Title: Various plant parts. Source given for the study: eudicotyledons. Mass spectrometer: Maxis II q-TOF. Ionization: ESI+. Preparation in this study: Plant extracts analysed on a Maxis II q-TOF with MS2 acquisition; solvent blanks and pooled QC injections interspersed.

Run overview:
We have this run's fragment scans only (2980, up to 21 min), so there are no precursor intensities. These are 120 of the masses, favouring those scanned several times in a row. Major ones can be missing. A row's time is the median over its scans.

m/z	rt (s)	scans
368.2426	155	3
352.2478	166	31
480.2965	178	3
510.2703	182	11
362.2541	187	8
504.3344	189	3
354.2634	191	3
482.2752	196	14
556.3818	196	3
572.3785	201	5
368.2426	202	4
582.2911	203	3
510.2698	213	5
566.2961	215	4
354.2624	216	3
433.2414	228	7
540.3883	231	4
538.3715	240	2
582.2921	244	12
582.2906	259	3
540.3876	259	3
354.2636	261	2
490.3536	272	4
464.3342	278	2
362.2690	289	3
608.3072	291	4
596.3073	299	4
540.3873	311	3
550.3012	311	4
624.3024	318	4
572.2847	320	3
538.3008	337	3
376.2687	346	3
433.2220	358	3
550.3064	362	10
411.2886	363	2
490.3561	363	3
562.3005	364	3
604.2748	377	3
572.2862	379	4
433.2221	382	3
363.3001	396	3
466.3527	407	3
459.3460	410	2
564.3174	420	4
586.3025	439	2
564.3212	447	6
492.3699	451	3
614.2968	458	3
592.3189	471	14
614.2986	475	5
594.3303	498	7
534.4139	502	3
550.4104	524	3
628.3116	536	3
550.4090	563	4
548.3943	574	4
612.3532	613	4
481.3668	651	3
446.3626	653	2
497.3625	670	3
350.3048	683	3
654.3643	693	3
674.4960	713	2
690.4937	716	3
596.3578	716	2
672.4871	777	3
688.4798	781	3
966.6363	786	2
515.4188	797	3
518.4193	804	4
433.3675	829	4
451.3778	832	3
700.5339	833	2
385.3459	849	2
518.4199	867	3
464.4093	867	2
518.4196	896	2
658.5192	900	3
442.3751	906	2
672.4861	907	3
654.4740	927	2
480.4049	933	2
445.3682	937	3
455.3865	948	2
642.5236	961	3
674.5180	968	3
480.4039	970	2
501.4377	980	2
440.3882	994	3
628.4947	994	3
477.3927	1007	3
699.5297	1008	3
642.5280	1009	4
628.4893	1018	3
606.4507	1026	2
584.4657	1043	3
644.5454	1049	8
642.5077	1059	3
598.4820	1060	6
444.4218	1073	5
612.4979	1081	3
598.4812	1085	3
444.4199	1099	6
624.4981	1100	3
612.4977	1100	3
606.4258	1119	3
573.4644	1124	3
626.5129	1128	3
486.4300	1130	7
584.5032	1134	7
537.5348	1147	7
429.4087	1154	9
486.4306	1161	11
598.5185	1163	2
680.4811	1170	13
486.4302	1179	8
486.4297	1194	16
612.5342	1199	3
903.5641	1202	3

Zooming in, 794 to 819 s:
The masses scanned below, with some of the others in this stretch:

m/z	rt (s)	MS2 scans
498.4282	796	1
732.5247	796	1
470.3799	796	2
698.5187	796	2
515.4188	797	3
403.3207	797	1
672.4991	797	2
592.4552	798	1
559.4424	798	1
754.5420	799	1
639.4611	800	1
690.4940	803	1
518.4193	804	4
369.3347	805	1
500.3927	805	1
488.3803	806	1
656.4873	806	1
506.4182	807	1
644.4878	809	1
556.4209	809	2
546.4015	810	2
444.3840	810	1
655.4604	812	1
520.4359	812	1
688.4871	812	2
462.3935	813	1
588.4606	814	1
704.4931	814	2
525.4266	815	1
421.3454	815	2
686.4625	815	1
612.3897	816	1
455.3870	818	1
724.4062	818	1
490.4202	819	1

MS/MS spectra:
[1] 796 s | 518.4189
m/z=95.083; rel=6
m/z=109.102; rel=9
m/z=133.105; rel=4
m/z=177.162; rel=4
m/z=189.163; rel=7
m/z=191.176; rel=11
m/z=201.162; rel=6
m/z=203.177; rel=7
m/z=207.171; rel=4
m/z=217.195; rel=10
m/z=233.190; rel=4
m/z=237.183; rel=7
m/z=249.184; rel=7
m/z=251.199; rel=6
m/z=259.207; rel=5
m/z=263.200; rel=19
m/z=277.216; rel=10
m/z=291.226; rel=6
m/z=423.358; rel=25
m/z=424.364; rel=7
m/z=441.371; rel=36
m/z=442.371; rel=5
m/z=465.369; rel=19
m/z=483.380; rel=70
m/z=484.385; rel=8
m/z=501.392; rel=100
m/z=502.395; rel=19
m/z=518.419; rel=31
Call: C32H56NO4+; most likely C32H52O4 as [M+NH4]+. No structure assigned.
Annotated peaks: 109.102 C8H13+; 177.162 C13H21+; 201.162 C15H21+; 217.195 C16H25+; 233.190 C16H25O+; 237.183 C15H25O2+; 249.184 C16H25O2+; 251.199 C16H27O2+; 259.207 C18H27O+; 263.200 C17H27O2+; 277.216 C18H29O2+; 423.358 C30H47O+; 441.371 C30H49O2+; 442.371 C29H48NO2+; 465.369 C32H49O2+; 483.380 C32H51O3+; 501.392 C32H53O4+; 518.419 C32H56NO4+ precursor

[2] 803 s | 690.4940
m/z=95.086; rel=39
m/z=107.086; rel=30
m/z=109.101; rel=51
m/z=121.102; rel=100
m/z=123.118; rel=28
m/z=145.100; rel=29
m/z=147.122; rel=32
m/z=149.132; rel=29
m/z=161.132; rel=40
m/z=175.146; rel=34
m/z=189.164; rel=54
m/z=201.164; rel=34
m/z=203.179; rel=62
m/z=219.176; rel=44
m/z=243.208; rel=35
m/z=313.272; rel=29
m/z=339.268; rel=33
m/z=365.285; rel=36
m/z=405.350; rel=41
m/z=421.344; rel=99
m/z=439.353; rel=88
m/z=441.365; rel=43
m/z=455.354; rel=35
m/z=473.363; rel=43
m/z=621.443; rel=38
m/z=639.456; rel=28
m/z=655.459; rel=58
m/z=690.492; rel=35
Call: Ion formula probably C40H68NO8+.
Annotated peaks: 95.086 C7H11+; 107.086 C8H11+; 109.101 C8H13+; 145.100 C11H13+; 201.164 C15H21+; 219.176 C15H23O+; 243.208 C18H27+; 313.272 C19H37O3+; 339.268 C24H35O+; 405.350 C30H45+; 421.344 C30H45O+; 439.353 C30H47O2+; 455.354 C30H47O3+; 473.363 C30H49O4+; 655.459 C40H63O7+; 690.492 C40H68NO8+ precursor

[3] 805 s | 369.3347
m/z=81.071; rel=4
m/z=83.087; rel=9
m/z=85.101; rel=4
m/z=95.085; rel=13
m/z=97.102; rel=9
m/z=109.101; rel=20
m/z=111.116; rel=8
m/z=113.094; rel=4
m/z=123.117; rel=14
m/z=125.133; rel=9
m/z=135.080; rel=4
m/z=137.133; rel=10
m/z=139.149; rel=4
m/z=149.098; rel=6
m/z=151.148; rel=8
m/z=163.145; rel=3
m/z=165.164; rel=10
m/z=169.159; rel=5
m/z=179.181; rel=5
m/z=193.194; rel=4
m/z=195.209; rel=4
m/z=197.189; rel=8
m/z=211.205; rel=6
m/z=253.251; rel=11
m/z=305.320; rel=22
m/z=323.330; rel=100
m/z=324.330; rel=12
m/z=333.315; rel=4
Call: Ion formula probably C23H45O3+.
Annotated peaks: 81.071 C6H9+; 83.087 C6H11+; 95.085 C7H11+; 97.102 C7H13+; 109.101 C8H13+; 111.116 C8H15+; 113.094 C7H13O+; 125.133 C9H17+; 137.133 C10H17+; 139.149 C10H19+; 151.148 C11H19+; 165.164 C12H21+; 169.159 C11H21O+; 179.181 C13H23+; 193.194 C14H25+; 197.189 C13H25O+; 211.205 C14H27O+; 253.251 C17H33O+; 305.320 C22H41+; 323.330 C22H43O+

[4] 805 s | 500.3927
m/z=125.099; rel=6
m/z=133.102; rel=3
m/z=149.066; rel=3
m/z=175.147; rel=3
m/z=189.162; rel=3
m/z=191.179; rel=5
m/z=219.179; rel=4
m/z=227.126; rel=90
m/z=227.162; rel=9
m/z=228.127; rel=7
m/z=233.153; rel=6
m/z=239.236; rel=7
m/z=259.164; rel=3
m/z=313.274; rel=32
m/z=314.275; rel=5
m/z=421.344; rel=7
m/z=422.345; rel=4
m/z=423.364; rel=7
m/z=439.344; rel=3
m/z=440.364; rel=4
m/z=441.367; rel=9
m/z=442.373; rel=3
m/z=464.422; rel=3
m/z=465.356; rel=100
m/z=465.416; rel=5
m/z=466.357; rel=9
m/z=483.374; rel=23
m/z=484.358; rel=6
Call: C28H54NO6+; most likely C28H50O6 as [M+NH4]+. No structure assigned. Likely class: Glycerolipids.
Annotated peaks: 227.126 C12H19O4+; 227.162 C13H23O3+; 233.153 C15H21O2+; 239.236 C16H31O+; 313.274 C19H37O3+; 422.345 C22H48NO6+; 465.356 C28H49O5+; 484.358 C27H50NO6+

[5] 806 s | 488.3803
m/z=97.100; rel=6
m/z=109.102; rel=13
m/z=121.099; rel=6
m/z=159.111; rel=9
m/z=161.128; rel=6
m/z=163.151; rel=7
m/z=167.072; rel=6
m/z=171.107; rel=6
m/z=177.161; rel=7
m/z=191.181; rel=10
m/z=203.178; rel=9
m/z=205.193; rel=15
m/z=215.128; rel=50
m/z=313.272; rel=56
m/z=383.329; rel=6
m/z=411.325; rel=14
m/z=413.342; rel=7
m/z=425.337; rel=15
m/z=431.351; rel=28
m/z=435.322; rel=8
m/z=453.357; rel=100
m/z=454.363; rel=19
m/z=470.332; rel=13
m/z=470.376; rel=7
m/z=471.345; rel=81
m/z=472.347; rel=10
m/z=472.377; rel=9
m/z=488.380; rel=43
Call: Small ions: 109.102 C8H13+, 97.100 C7H13+.

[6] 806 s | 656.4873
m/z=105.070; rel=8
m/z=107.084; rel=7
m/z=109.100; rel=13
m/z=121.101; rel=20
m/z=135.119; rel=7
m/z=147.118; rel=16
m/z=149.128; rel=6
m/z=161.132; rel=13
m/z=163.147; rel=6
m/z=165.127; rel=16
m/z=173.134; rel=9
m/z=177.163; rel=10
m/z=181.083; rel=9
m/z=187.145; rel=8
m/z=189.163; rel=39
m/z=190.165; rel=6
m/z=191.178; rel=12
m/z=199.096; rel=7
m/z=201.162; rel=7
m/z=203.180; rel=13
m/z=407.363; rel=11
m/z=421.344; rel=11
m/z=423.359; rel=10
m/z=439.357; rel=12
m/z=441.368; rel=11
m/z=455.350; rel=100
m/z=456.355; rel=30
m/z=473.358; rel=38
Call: C40H66NO6+; most likely C40H62O6 as [M+NH4]+. No structure assigned. Likely class: Prenol lipids.
Annotated peaks: 105.070 C8H9+; 107.084 C8H11+; 109.100 C8H13+; 147.118 C11H15+; 165.127 C11H17O+; 177.163 C13H21+; 199.096 C10H15O4+; 201.162 C15H21+; 407.363 C30H47+; 421.344 C30H45O+; 423.359 C30H47O+; 439.357 C30H47O2+; 441.368 C30H49O2+; 455.350 C30H47O3+; 473.358 C30H49O4+

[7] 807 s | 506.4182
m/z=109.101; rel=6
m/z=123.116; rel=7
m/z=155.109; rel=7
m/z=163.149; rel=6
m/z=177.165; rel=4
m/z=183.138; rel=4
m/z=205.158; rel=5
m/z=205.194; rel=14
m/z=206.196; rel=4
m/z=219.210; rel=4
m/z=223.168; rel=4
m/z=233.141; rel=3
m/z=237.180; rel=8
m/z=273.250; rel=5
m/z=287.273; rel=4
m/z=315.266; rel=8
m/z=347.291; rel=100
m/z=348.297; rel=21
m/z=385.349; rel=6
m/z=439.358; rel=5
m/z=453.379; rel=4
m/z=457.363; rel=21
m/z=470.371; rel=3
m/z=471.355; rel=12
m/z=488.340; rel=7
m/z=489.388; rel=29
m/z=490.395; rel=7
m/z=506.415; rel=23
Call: Mass differences fit NH3 to 489.388.

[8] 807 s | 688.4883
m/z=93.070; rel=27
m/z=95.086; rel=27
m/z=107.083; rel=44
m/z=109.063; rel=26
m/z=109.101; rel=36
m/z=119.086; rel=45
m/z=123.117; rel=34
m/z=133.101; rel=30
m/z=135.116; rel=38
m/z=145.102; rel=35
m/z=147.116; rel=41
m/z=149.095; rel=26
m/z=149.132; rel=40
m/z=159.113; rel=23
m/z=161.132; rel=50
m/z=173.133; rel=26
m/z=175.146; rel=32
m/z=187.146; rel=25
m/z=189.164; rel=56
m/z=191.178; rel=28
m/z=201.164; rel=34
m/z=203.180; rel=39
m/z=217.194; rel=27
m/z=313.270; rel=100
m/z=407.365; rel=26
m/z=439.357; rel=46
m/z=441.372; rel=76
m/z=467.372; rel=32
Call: Formula candidates: C37H71NO8P+, score 0.22. Small ions: 95.086 C7H11+.

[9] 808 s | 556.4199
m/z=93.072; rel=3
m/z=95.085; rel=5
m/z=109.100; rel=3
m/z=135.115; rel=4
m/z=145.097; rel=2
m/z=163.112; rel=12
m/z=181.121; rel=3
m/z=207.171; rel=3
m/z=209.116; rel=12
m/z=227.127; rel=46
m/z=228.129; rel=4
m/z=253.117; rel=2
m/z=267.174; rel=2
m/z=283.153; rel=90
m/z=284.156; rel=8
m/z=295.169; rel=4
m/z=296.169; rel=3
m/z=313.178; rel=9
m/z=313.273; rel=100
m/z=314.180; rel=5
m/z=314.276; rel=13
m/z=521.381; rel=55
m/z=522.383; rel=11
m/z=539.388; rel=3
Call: Ion formula probably C31H58NO7+.
Annotated peaks: 95.085 C7H11+; 163.112 C11H15O+; 209.116 C12H17O3+; 227.127 C12H19O4+; 283.153 C15H23O5+; 295.169 C20H23O2+; 313.273 C19H37O3+; 521.381 C31H53O6+

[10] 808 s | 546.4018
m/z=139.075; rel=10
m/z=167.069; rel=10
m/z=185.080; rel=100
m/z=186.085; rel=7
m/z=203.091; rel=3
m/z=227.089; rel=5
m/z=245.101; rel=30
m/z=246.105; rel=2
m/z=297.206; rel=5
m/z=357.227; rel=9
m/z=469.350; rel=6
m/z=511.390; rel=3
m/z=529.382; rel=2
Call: C29H56NO8+; most likely C29H52O8 as [M+NH4]+. No structure assigned.
Annotated peaks: 139.075 C8H11O2+; 167.069 C9H11O3+; 185.080 C9H13O4+; 227.089 C11H15O5+; 245.101 C11H17O6+; 297.206 C17H29O4+; 357.227 C19H33O6+; 469.350 C27H49O6+

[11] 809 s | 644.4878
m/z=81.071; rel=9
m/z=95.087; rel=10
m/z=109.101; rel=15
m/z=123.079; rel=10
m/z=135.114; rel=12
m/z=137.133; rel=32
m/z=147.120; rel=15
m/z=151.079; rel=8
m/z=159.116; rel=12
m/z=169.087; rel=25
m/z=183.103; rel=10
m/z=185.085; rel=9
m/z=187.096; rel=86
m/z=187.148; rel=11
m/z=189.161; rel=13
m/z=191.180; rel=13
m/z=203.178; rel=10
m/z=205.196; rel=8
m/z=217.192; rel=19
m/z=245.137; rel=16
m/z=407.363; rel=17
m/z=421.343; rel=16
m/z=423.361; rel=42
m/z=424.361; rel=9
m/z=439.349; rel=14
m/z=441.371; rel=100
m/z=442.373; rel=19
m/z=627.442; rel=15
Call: C39H66NO6+; most likely C39H62O6 as [M+NH4]+. No structure assigned. Likely class: Prenol lipids.
Annotated peaks: 81.071 C6H9+; 95.087 C7H11+; 109.101 C8H13+; 123.079 C8H11O+; 137.133 C10H17+; 159.116 C12H15+; 169.087 C9H13O3+; 183.103 C10H15O3+; 187.096 C9H15O4+; 187.148 C14H19+; 205.196 C15H25+; 217.192 C16H25+; 245.137 C12H21O5+; 407.363 C30H47+; 421.343 C30H45O+; 423.361 C30H47O+; 424.361 C29H46NO+; 441.371 C30H49O2+

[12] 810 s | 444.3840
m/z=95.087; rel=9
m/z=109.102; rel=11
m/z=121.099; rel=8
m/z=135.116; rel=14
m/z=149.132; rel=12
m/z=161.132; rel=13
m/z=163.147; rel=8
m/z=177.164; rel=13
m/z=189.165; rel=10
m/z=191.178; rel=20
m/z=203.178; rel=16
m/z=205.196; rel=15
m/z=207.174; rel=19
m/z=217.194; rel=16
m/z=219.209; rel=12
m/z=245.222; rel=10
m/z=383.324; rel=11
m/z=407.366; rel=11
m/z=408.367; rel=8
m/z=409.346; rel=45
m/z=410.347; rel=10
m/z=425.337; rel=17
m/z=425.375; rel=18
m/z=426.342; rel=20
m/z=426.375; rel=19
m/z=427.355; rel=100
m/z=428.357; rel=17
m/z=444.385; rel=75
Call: C29H50NO2+; most likely C29H46O2 as [M+NH4]+. No structure assigned. A better scan would help confirm this.
Annotated peaks: 95.087 C7H11+; 109.102 C8H13+; 177.164 C13H21+; 205.196 C15H25+; 207.174 C14H23O+; 217.194 C16H25+; 219.209 C16H27+; 409.346 C29H45O+; 426.375 C29H48NO+; 427.355 C29H47O2+; 444.385 C29H50NO2+ precursor

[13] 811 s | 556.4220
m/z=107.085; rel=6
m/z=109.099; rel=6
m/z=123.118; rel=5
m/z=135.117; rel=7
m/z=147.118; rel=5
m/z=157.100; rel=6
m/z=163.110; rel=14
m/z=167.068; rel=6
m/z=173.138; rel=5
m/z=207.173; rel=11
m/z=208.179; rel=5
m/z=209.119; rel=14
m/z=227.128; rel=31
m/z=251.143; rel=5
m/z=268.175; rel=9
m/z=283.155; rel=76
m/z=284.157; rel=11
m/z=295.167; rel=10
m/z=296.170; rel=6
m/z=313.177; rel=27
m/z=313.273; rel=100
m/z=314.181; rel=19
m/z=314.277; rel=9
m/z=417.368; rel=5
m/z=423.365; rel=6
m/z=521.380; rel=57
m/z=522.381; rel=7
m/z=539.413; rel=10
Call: Ion formula probably C31H58NO7+.
Annotated peaks: 107.085 C8H11+; 109.099 C8H13+; 147.118 C11H15+; 157.100 C12H13+; 163.110 C11H15O+; 167.068 C9H11O3+; 207.173 C14H23O+; 227.128 C12H19O4+; 251.143 C18H19O+; 268.175 C11H26NO6+; 283.155 C15H23O5+; 295.167 C20H23O2+; 296.170 C12H26NO7+; 313.273 C19H37O3+; 417.368 C28H49O2+; 423.365 C30H47O+; 521.380 C31H53O6+

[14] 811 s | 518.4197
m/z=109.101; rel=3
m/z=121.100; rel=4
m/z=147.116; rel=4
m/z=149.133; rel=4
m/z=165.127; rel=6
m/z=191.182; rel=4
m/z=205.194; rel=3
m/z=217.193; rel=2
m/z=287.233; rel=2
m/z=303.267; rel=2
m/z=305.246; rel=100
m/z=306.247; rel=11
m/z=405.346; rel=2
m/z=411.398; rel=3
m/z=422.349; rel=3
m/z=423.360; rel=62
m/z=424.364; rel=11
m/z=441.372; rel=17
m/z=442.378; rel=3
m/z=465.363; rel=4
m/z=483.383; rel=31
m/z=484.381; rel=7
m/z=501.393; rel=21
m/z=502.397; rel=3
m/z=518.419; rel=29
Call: C32H56NO4+; most likely C32H52O4 as [M+NH4]+. No structure assigned. A better scan would help confirm this.
Annotated peaks: 147.116 C11H15+; 165.127 C11H17O+; 305.246 C20H33O2+; 423.360 C30H47O+; 441.372 C30H49O2+; 483.383 C32H51O3+; 484.381 C31H50NO3+; 501.393 C32H53O4+; 518.419 C32H56NO4+ precursor

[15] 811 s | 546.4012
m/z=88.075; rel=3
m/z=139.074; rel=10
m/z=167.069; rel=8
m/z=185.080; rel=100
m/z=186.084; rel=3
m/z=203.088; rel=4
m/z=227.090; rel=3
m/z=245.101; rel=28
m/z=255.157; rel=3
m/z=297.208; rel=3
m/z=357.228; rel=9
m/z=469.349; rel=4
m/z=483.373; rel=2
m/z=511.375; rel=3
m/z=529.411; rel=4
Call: C29H56NO8+; most likely C29H52O8 as [M+NH4]+. No structure assigned.
Annotated peaks: 139.074 C8H11O2+; 167.069 C9H11O3+; 185.080 C9H13O4+; 245.101 C11H17O6+; 357.228 C19H33O6+

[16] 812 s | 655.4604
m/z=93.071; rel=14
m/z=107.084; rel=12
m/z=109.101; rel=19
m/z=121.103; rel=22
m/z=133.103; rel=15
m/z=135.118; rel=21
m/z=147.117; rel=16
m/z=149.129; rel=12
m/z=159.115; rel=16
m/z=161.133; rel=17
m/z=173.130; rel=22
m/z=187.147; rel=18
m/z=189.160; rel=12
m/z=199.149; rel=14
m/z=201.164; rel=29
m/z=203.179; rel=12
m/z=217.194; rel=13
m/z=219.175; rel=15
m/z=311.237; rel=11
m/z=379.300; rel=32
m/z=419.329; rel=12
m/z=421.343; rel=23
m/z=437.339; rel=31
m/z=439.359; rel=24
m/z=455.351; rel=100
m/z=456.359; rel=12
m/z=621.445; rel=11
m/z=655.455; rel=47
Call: Ion formula probably C40H63O7+. This ion alone may not settle the call.
Annotated peaks: 93.071 C7H9+; 107.084 C8H11+; 109.101 C8H13+; 147.117 C11H15+; 159.115 C12H15+; 173.130 C13H17+; 187.147 C14H19+; 199.149 C15H19+; 201.164 C15H21+; 217.194 C16H25+; 219.175 C15H23O+; 311.237 C22H31O+; 379.300 C27H39O+; 419.329 C30H43O+; 421.343 C30H45O+; 437.339 C30H45O2+; 439.359 C30H47O2+; 455.351 C30H47O3+; 655.455 C40H63O7+ precursor

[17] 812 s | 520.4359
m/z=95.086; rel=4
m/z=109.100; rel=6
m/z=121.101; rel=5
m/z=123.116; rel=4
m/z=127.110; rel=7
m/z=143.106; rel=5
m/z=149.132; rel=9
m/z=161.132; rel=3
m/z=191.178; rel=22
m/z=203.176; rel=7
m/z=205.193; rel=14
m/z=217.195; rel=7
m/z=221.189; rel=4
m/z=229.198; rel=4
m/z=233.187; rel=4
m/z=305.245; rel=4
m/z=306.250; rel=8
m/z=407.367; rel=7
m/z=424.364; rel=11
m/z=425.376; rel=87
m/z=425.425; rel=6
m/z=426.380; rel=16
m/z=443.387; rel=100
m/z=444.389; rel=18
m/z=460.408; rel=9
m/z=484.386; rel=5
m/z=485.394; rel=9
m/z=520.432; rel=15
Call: C32H58NO4+; most likely C32H54O4 as [M+NH4]+. No structure assigned. Likely class: Prenol lipids.
Annotated peaks: 109.100 C8H13+; 127.110 C8H15O+; 143.106 C8H15O2+; 205.193 C15H25+; 217.195 C16H25+; 233.187 C16H25O+; 305.245 C20H33O2+; 407.367 C30H47+; 425.376 C30H49O+; 443.387 C30H51O2+; 485.394 C32H53O3+; 520.432 C32H58NO4+ precursor

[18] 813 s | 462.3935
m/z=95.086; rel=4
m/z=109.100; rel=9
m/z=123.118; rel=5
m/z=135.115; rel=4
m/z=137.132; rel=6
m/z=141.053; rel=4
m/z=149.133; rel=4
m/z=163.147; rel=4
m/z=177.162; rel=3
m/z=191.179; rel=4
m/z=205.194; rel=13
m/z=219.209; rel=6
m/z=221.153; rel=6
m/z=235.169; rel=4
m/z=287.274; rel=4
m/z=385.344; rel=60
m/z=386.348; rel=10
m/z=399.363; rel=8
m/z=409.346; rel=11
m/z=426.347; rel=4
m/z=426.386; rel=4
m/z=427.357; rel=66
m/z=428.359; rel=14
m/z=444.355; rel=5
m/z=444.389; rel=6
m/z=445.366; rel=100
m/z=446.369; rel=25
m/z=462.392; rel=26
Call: Ion formula C29H52NO3+; adduct and structure open.
Annotated peaks: 95.086 C7H11+; 109.100 C8H13+; 137.132 C10H17+; 141.053 C7H9O3+; 205.194 C15H25+; 219.209 C16H27+; 221.153 C14H21O2+; 385.344 C27H45O+; 399.363 C28H47O+; 409.346 C29H45O+; 427.357 C29H47O2+; 445.366 C29H49O3+; 462.392 C29H52NO3+ precursor

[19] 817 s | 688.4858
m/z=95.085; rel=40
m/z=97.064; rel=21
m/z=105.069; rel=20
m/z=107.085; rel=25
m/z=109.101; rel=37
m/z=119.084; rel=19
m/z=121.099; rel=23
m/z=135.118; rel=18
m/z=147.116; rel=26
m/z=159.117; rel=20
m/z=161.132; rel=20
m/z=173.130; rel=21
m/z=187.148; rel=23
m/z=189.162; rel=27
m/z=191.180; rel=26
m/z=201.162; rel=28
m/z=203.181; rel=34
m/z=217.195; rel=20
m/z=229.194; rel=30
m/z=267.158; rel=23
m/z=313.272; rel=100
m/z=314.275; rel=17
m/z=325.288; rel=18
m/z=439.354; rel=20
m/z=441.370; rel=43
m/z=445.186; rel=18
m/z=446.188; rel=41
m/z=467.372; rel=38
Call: Formula candidates: C40H66NO8+, score 0.09.

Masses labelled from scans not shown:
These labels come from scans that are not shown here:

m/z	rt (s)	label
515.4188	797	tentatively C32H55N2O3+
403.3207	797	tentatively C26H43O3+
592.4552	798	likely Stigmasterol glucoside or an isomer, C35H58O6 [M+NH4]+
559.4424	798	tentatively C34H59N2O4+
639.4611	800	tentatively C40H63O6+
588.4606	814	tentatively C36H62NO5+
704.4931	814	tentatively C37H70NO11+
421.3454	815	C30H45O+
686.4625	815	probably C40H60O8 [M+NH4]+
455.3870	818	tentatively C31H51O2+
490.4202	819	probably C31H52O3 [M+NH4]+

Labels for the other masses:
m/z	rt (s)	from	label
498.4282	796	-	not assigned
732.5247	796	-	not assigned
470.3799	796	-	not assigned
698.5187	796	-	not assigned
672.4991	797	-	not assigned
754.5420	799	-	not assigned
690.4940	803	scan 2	tentatively C40H68NO8+
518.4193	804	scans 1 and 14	probably C32H52O4 [M+NH4]+
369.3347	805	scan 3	tentatively C23H45O3+
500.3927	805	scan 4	probably C28H50O6 [M+NH4]+
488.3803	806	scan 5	not assigned
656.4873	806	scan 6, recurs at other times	probably C40H62O6 [M+NH4]+ (perhaps background, or a peak's tail)
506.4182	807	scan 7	not assigned
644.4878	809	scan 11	probably C39H62O6 [M+NH4]+
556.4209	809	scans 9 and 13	tentatively C31H58NO7+
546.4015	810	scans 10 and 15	probably C29H52O8 [M+NH4]+
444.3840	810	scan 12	probably C29H46O2 [M+NH4]+
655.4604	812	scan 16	tentatively C40H63O7+
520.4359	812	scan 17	probably C32H54O4 [M+NH4]+
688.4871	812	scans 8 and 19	not assigned
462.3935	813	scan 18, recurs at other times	C29H52NO3+ (perhaps background, or a peak's tail)
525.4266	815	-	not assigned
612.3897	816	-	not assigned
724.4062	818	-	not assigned